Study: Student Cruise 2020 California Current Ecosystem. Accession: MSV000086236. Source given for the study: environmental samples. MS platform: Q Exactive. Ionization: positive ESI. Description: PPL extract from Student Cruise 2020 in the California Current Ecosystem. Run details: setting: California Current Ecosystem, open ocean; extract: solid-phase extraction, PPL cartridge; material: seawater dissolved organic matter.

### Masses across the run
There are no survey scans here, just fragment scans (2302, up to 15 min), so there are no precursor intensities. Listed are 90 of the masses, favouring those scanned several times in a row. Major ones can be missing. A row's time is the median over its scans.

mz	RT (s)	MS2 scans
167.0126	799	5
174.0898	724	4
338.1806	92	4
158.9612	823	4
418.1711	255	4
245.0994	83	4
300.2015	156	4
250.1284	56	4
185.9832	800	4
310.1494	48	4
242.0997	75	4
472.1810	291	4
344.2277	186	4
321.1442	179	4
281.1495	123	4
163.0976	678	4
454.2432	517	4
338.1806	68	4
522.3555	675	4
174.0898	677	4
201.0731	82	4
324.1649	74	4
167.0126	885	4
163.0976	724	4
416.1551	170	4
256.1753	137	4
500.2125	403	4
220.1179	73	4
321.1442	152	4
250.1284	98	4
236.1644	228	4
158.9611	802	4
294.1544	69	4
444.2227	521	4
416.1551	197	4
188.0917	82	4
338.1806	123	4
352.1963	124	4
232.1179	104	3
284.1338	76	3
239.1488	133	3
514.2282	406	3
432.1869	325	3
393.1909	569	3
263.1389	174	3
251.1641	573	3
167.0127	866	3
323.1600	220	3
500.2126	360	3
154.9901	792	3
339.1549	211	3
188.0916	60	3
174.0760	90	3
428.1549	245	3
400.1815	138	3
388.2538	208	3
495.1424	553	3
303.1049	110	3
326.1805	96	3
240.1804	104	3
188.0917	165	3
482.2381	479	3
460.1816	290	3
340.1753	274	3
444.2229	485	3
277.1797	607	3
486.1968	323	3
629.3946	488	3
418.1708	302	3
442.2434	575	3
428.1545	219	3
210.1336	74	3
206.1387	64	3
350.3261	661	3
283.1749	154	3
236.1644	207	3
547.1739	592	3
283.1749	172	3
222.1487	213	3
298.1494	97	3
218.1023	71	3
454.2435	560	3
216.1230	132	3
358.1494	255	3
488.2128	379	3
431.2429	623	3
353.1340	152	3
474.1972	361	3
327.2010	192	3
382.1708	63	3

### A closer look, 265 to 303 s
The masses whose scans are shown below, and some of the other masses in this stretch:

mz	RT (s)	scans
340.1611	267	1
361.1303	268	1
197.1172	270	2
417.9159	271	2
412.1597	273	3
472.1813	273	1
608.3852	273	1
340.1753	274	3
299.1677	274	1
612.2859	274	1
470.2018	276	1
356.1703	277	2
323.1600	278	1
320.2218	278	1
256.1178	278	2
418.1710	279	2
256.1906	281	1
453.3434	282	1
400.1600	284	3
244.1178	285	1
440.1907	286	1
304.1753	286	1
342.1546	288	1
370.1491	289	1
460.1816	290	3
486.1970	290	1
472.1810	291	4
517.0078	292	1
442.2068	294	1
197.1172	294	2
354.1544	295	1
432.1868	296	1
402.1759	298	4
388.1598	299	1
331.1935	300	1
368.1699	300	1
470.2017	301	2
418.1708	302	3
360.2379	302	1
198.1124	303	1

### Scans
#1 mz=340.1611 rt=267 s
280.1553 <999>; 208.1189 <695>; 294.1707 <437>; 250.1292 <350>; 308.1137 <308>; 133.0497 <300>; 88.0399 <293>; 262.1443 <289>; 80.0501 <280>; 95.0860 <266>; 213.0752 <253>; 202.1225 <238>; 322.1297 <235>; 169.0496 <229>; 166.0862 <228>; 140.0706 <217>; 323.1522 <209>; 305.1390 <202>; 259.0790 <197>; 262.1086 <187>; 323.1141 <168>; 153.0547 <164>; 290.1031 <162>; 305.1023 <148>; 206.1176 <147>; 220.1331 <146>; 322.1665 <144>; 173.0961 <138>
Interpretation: Precursor loses C5H8O4 to 208.1189. By mass alone: 140.0706 C7H10NO2+, 95.0860 C7H11+, 88.0399 C3H6NO2+, 80.0501 C5H6N+. No confident formula. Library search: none.

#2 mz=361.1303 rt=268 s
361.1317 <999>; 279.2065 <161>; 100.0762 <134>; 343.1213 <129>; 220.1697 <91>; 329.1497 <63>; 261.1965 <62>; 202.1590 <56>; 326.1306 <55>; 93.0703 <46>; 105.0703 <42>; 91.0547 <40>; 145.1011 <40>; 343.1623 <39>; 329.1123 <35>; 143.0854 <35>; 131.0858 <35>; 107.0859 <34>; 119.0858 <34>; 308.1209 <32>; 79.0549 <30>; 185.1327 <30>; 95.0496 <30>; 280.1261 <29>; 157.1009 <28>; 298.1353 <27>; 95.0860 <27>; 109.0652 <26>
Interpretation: Precursor loses H2O to 343.1213. By mass alone: 145.1011 C11H13+, 143.0854 C11H11+, 131.0858 C10H11+, 119.0858 C9H11+, 109.0652 C7H9O+, 107.0859 C8H11+, 105.0703 C8H9+, 100.0762 C5H10NO+, 95.0860 C7H11+, 95.0496 C6H7O+, 93.0703 C7H9+, 91.0547 C7H7+, 79.0549 C6H7+. No confident formula. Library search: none.

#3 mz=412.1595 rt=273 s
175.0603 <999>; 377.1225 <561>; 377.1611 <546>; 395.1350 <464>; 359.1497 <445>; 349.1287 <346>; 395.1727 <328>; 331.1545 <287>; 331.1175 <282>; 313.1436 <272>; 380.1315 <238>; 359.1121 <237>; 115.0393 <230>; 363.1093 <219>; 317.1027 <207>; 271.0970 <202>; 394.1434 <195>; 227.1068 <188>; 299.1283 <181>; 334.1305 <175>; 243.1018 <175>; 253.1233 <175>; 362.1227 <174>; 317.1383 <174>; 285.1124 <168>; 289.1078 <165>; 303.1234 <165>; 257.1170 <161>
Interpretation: Ion formula probably C19H26NO9+.
Peak assignments: 395.1350: C19H23O9+ loss of NH3; 363.1093: C18H19O8+; 349.1287: C18H21O7+ loss of CH5NO2; 334.1305: C17H20NO6+ loss of C2H6O3; 331.1175: C18H19O6+; 317.1383: C18H21O5+ loss of CH5NO4; 317.1027: C17H17O6+; 303.1234: C17H19O5+; 299.1283: C18H19O4+; 289.1078: C16H17O5+; 285.1124: C17H17O4+; 271.0970: C16H15O4+; 257.1170: C16H17O3+; 253.1233: C17H17O2+; 243.1018: C15H15O3+; 227.1068: C15H15O2+; 175.0603: C7H11O5+; 115.0393: C5H7O3+

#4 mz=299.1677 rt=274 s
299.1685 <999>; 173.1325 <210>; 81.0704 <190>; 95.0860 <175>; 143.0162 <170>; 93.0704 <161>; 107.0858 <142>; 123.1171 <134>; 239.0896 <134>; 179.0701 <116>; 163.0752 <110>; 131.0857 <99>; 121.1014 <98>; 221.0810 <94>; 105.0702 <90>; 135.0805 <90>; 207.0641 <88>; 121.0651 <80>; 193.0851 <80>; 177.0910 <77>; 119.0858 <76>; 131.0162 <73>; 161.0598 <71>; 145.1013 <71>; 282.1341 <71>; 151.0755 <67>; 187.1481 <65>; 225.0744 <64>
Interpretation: Ion formula probably C16H27O3S+. This scan alone may not settle the call.
Peak assignments: 299.1685: precursor; 187.1481: C14H19+; 179.0701: C10H11O3+; 177.0910: C11H13O2+; 173.1325: C13H17+; 163.0752: C10H11O2+; 161.0598: C10H9O2+; 151.0755: C9H11O2+; 145.1013: C11H13+; 143.0162: C6H7O2S+; 135.0805: C9H11O+; 131.0857: C10H11+; 131.0162: C5H7O2S+; 123.1171: C9H15+; 121.1014: C9H13+; 121.0651: C8H9O+; 119.0858: C9H11+; 107.0858: C8H11+; 105.0702: C8H9+; 95.0860: C7H11+; 93.0704: C7H9+; 81.0704: C6H9+

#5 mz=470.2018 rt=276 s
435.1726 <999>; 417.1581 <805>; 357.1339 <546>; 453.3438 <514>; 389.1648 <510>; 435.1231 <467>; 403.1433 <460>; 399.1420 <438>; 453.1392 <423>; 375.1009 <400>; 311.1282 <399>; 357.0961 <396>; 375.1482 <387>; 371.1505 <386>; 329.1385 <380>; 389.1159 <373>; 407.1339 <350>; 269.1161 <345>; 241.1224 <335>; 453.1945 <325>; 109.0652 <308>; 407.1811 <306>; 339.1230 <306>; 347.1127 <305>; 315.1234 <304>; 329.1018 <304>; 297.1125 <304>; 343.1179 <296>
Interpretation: Ion formula C22H32NO10+; adduct and structure open.

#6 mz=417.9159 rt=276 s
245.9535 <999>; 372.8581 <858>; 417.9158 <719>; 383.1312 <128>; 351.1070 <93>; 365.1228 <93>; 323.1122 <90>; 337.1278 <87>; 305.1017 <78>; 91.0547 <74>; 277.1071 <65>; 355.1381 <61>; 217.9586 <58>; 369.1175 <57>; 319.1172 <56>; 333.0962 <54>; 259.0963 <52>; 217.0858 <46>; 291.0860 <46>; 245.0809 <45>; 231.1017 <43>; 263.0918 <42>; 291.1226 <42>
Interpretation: Likely inorganic or metal-containing ion. This scan alone may not settle the call.

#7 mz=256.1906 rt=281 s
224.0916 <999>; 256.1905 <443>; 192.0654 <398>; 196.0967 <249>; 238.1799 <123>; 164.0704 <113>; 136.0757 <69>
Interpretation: Ion formula probably C14H26NO3+. This spectrum alone may not be enough to confirm it. Some main peaks are unassigned, so the spectrum may be mixed.

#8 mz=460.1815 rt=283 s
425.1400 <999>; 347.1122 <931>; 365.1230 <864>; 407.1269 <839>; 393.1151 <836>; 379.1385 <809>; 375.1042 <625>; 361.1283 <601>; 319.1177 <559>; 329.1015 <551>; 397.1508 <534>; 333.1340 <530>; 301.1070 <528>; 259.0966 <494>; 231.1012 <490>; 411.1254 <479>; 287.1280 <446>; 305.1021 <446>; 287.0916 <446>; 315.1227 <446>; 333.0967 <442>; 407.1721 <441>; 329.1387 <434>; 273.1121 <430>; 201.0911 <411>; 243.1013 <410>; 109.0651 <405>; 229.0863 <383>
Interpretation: C20H30NO11+; most likely C20H26O11 as [M+NH4]+. No structure assigned.
Peak assignments: 397.1508: C19H25O9+ loss of CH5NO2; 365.1230: C18H21O8+; 361.1283: C19H21O7+; 333.1340: C18H21O6+; 333.0967: C17H17O7+; 329.1387: C19H21O5+; 319.1177: C17H19O6+; 315.1227: C18H19O5+; 301.1070: C17H17O5+; 287.1280: C17H19O4+; 243.1013: C15H15O3+; 229.0863: C14H13O3+; 201.0911: C13H13O2+; 109.0651: C7H9O+

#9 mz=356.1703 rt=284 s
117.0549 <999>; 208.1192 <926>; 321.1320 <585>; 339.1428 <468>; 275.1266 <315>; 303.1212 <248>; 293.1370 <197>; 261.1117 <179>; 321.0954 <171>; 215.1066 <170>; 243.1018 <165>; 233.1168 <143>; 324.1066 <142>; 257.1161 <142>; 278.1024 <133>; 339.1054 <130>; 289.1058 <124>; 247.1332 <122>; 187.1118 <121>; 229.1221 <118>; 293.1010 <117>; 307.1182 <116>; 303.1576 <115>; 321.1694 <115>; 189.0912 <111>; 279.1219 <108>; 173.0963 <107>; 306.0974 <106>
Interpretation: Ion formula C17H26NO7+; adduct and structure open.

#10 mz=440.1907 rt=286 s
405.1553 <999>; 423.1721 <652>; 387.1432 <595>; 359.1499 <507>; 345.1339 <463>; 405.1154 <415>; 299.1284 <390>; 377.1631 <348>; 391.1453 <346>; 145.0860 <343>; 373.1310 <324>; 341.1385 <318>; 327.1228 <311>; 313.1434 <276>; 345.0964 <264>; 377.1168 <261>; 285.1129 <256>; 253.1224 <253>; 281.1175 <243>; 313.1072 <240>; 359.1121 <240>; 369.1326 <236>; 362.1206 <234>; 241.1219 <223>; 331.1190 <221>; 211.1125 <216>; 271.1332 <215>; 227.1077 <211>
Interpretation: Precursor loses H2O + NH3 to 405.1553. By mass alone: 145.0860 C7H13O3+. No confident formula. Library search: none.

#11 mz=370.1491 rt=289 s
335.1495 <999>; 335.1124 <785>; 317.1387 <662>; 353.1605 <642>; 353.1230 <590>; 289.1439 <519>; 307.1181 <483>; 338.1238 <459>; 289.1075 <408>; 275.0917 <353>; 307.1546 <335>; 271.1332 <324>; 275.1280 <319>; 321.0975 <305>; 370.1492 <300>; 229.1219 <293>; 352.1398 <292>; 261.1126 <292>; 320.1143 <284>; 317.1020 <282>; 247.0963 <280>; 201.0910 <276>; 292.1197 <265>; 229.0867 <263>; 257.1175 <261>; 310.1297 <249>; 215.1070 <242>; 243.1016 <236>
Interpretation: Ion formula C17H24NO8+; adduct and structure open.
Peak assignments: 370.1492: precursor; 353.1230: C17H21O8+ loss of NH3; 352.1398: C17H22NO7+ loss of H2O; 338.1238: C16H20NO7+ loss of CH4O; 335.1124: C17H19O7+ loss of H2O + NH3; 321.0975: C16H17O7+; 320.1143: C16H18NO6+; 317.1020: C17H17O6+ loss of 2 H2O + NH3; 310.1297: C15H20NO6+ loss of C2H4O2; 307.1181: C16H19O6+ loss of CH5NO2; 292.1197: C15H18NO5+ loss of C2H6O3; 289.1075: C16H17O5+; 275.1280: C16H19O4+ loss of CH5NO4; 275.0917: C15H15O5+; 261.1126: C15H17O4+; 257.1175: C16H17O3+; 247.0963: C14H15O4+; 243.1016: C15H15O3+; 229.0867: C14H13O3+; 215.1070: C14H15O2+; 201.0910: C13H13O2+

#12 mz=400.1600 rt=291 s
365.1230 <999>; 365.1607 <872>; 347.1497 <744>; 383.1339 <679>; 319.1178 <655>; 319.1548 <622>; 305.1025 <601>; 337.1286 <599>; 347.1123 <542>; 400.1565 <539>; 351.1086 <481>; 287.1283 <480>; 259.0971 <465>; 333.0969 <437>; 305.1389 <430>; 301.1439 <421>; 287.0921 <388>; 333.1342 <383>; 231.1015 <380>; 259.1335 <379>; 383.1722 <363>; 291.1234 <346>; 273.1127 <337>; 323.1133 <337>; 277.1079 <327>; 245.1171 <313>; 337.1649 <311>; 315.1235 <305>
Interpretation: Precursor loses NH3 to 383.1339, H2O + NH3 to 365.1230. No confident formula. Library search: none.

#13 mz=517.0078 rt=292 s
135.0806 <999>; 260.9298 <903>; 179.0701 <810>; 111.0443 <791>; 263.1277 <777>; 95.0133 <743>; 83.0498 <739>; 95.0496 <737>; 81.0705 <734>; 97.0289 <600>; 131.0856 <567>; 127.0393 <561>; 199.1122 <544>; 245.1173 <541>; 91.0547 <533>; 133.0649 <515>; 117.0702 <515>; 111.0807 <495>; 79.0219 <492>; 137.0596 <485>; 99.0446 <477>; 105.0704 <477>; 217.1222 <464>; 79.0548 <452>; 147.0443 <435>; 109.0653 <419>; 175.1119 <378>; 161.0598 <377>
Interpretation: By mass alone: 135.0806 C9H11O+, 131.0856 C10H11+, 127.0393 C6H7O3+, 117.0702 C9H9+, 111.0807 C7H11O+, 111.0443 C6H7O2+, 109.0653 C7H9O+, 105.0704 C8H9+, 99.0446 C5H7O2+, 97.0289 C5H5O2+, 95.0496 C6H7O+, 95.0133 C5H3O2+, 91.0547 C7H7+, 83.0498 C5H7O+, 81.0705 C6H9+, 79.0548 C6H7+. No confident formula. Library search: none.

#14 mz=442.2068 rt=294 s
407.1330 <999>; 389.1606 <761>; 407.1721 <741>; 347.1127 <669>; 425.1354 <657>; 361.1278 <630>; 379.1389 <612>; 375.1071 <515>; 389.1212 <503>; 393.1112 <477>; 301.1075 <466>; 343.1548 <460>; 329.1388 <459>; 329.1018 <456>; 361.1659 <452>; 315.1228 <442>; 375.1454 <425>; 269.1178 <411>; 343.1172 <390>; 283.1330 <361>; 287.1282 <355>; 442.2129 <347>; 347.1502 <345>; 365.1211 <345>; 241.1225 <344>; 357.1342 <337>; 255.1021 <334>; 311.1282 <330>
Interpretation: C21H32NO9+; most likely C21H28O9 as [M+NH4]+. No structure assigned.
Peak assignments: 442.2129: precursor; 407.1721: C21H27O8+ loss of H2O + NH3; 389.1606: C21H25O7+ loss of 2 H2O + NH3; 379.1389: C19H23O8+; 375.1454: C20H23O7+; 361.1659: C20H25O6+; 357.1342: C20H21O6+; 347.1502: C19H23O6+; 347.1127: C18H19O7+; 343.1548: C20H23O5+; 329.1388: C19H21O5+; 329.1018: C18H17O6+; 315.1228: C18H19O5+; 311.1282: C19H19O4+; 283.1330: C18H19O3+; 241.1225: C16H17O2+

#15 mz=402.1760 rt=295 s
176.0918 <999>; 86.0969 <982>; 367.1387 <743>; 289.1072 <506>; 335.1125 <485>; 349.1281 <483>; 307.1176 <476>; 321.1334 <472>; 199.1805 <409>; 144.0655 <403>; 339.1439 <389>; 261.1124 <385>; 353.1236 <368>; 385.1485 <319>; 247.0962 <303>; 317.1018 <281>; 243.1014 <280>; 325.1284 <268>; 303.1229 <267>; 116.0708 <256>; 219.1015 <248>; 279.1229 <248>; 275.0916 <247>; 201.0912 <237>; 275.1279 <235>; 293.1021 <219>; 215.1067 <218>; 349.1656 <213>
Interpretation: Ion formula C18H28NO9+; adduct and structure open.
Peak assignments: 367.1387: C18H23O8+ loss of H2O + NH3; 353.1236: C17H21O8+; 349.1281: C18H21O7+ loss of 2 H2O + NH3; 339.1439: C17H23O7+ loss of CH5NO2; 335.1125: C17H19O7+; 325.1284: C16H21O7+ loss of C2H7NO2; 321.1334: C17H21O6+; 317.1018: C17H17O6+; 307.1176: C16H19O6+; 303.1229: C17H19O5+; 293.1021: C15H17O6+; 289.1072: C16H17O5+; 279.1229: C15H19O5+; 275.1279: C16H19O4+; 275.0916: C15H15O5+; 261.1124: C15H17O4+; 243.1014: C15H15O3+; 219.1015: C13H15O3+; 215.1067: C14H15O2+; 201.0912: C13H13O2+; 176.0918: C7H14NO4+

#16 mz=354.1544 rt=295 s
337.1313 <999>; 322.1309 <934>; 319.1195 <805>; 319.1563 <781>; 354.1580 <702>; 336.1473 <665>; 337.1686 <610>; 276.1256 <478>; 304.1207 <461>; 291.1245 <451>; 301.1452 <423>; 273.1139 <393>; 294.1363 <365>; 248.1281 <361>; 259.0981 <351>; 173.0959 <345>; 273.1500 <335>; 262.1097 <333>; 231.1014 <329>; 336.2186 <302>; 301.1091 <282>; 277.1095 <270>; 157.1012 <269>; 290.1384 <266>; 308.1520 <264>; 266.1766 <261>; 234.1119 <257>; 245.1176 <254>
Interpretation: Ion formula C17H24NO7+; adduct and structure open. This scan alone may not settle the call.

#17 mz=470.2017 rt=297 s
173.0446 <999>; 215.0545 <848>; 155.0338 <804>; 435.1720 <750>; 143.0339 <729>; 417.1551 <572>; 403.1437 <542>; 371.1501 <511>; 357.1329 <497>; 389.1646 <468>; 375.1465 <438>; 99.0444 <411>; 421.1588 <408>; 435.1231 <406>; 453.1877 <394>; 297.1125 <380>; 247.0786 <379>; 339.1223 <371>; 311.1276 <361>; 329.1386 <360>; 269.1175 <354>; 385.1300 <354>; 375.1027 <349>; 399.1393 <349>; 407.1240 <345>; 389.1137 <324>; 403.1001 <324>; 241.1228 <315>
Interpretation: C22H32NO10+; most likely C22H28O10 as [M+NH4]+. No structure assigned.

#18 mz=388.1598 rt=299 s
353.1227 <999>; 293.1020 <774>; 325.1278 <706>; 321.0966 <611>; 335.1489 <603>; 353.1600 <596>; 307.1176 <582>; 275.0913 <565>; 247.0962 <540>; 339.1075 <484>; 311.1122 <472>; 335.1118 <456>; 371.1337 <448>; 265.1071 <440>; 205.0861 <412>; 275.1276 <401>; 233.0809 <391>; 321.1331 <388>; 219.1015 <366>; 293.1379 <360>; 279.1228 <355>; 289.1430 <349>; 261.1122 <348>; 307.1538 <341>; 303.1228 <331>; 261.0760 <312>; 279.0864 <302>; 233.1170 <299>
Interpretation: C17H26NO9+; most likely C17H22O9 as [M+NH4]+. No structure assigned. Class: Prenol lipids.
Peak assignments: 371.1337: C17H23O9+ loss of NH3; 339.1075: C16H19O8+; 307.1176: C16H19O6+; 293.1020: C15H17O6+; 279.1228: C15H19O5+; 279.0864: C14H15O6+; 275.0913: C15H15O5+; 265.1071: C14H17O5+; 261.1122: C15H17O4+; 261.0760: C14H13O5+; 233.1170: C14H17O3+; 219.1015: C13H15O3+; 205.0861: C12H13O3+

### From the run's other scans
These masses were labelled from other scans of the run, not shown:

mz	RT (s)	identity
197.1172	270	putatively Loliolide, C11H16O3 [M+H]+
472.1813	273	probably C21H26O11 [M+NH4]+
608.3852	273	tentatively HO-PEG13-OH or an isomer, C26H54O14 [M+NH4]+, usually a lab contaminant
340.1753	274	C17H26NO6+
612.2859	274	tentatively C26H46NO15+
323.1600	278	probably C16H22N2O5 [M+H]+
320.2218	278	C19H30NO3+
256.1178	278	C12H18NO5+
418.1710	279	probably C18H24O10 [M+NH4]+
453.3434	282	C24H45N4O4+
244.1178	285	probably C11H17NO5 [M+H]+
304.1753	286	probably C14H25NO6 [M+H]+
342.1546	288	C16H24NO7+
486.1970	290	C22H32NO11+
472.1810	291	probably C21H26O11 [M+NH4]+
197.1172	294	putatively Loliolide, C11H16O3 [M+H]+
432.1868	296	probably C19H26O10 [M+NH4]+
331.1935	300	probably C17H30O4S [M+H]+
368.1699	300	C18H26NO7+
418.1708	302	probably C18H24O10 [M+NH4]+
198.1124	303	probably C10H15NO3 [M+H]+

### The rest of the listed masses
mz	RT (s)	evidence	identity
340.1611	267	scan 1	unknown
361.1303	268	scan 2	unknown
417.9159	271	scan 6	probably an inorganic or metal-containing ion
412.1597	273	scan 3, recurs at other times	tentatively C19H26NO9+ (perhaps background, or a peak's tail)
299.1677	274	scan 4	tentatively C16H27O3S+
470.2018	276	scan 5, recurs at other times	probably C22H32NO10+ (perhaps background, or a peak's tail)
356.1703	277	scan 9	probably C17H26NO7+
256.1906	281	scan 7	tentatively C14H26NO3+ (the spectrum may be mixed)
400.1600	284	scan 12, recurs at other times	unknown (perhaps background, or a peak's tail)
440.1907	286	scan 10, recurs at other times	unknown (perhaps background, or a peak's tail)
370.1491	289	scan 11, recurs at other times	C17H24NO8+ (perhaps background, or a peak's tail)
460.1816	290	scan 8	probably C20H26O11 [M+NH4]+
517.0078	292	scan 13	unknown
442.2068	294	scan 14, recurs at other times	probably C21H28O9 [M+NH4]+ (perhaps background, or a peak's tail)
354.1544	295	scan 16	probably C17H24NO7+
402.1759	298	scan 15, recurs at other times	C18H28NO9+ (perhaps background, or a peak's tail)
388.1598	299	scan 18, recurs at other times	probably C17H22O9 [M+NH4]+ (perhaps background, or a peak's tail)
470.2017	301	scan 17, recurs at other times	probably C22H28O10 [M+NH4]+ (perhaps background, or a peak's tail)
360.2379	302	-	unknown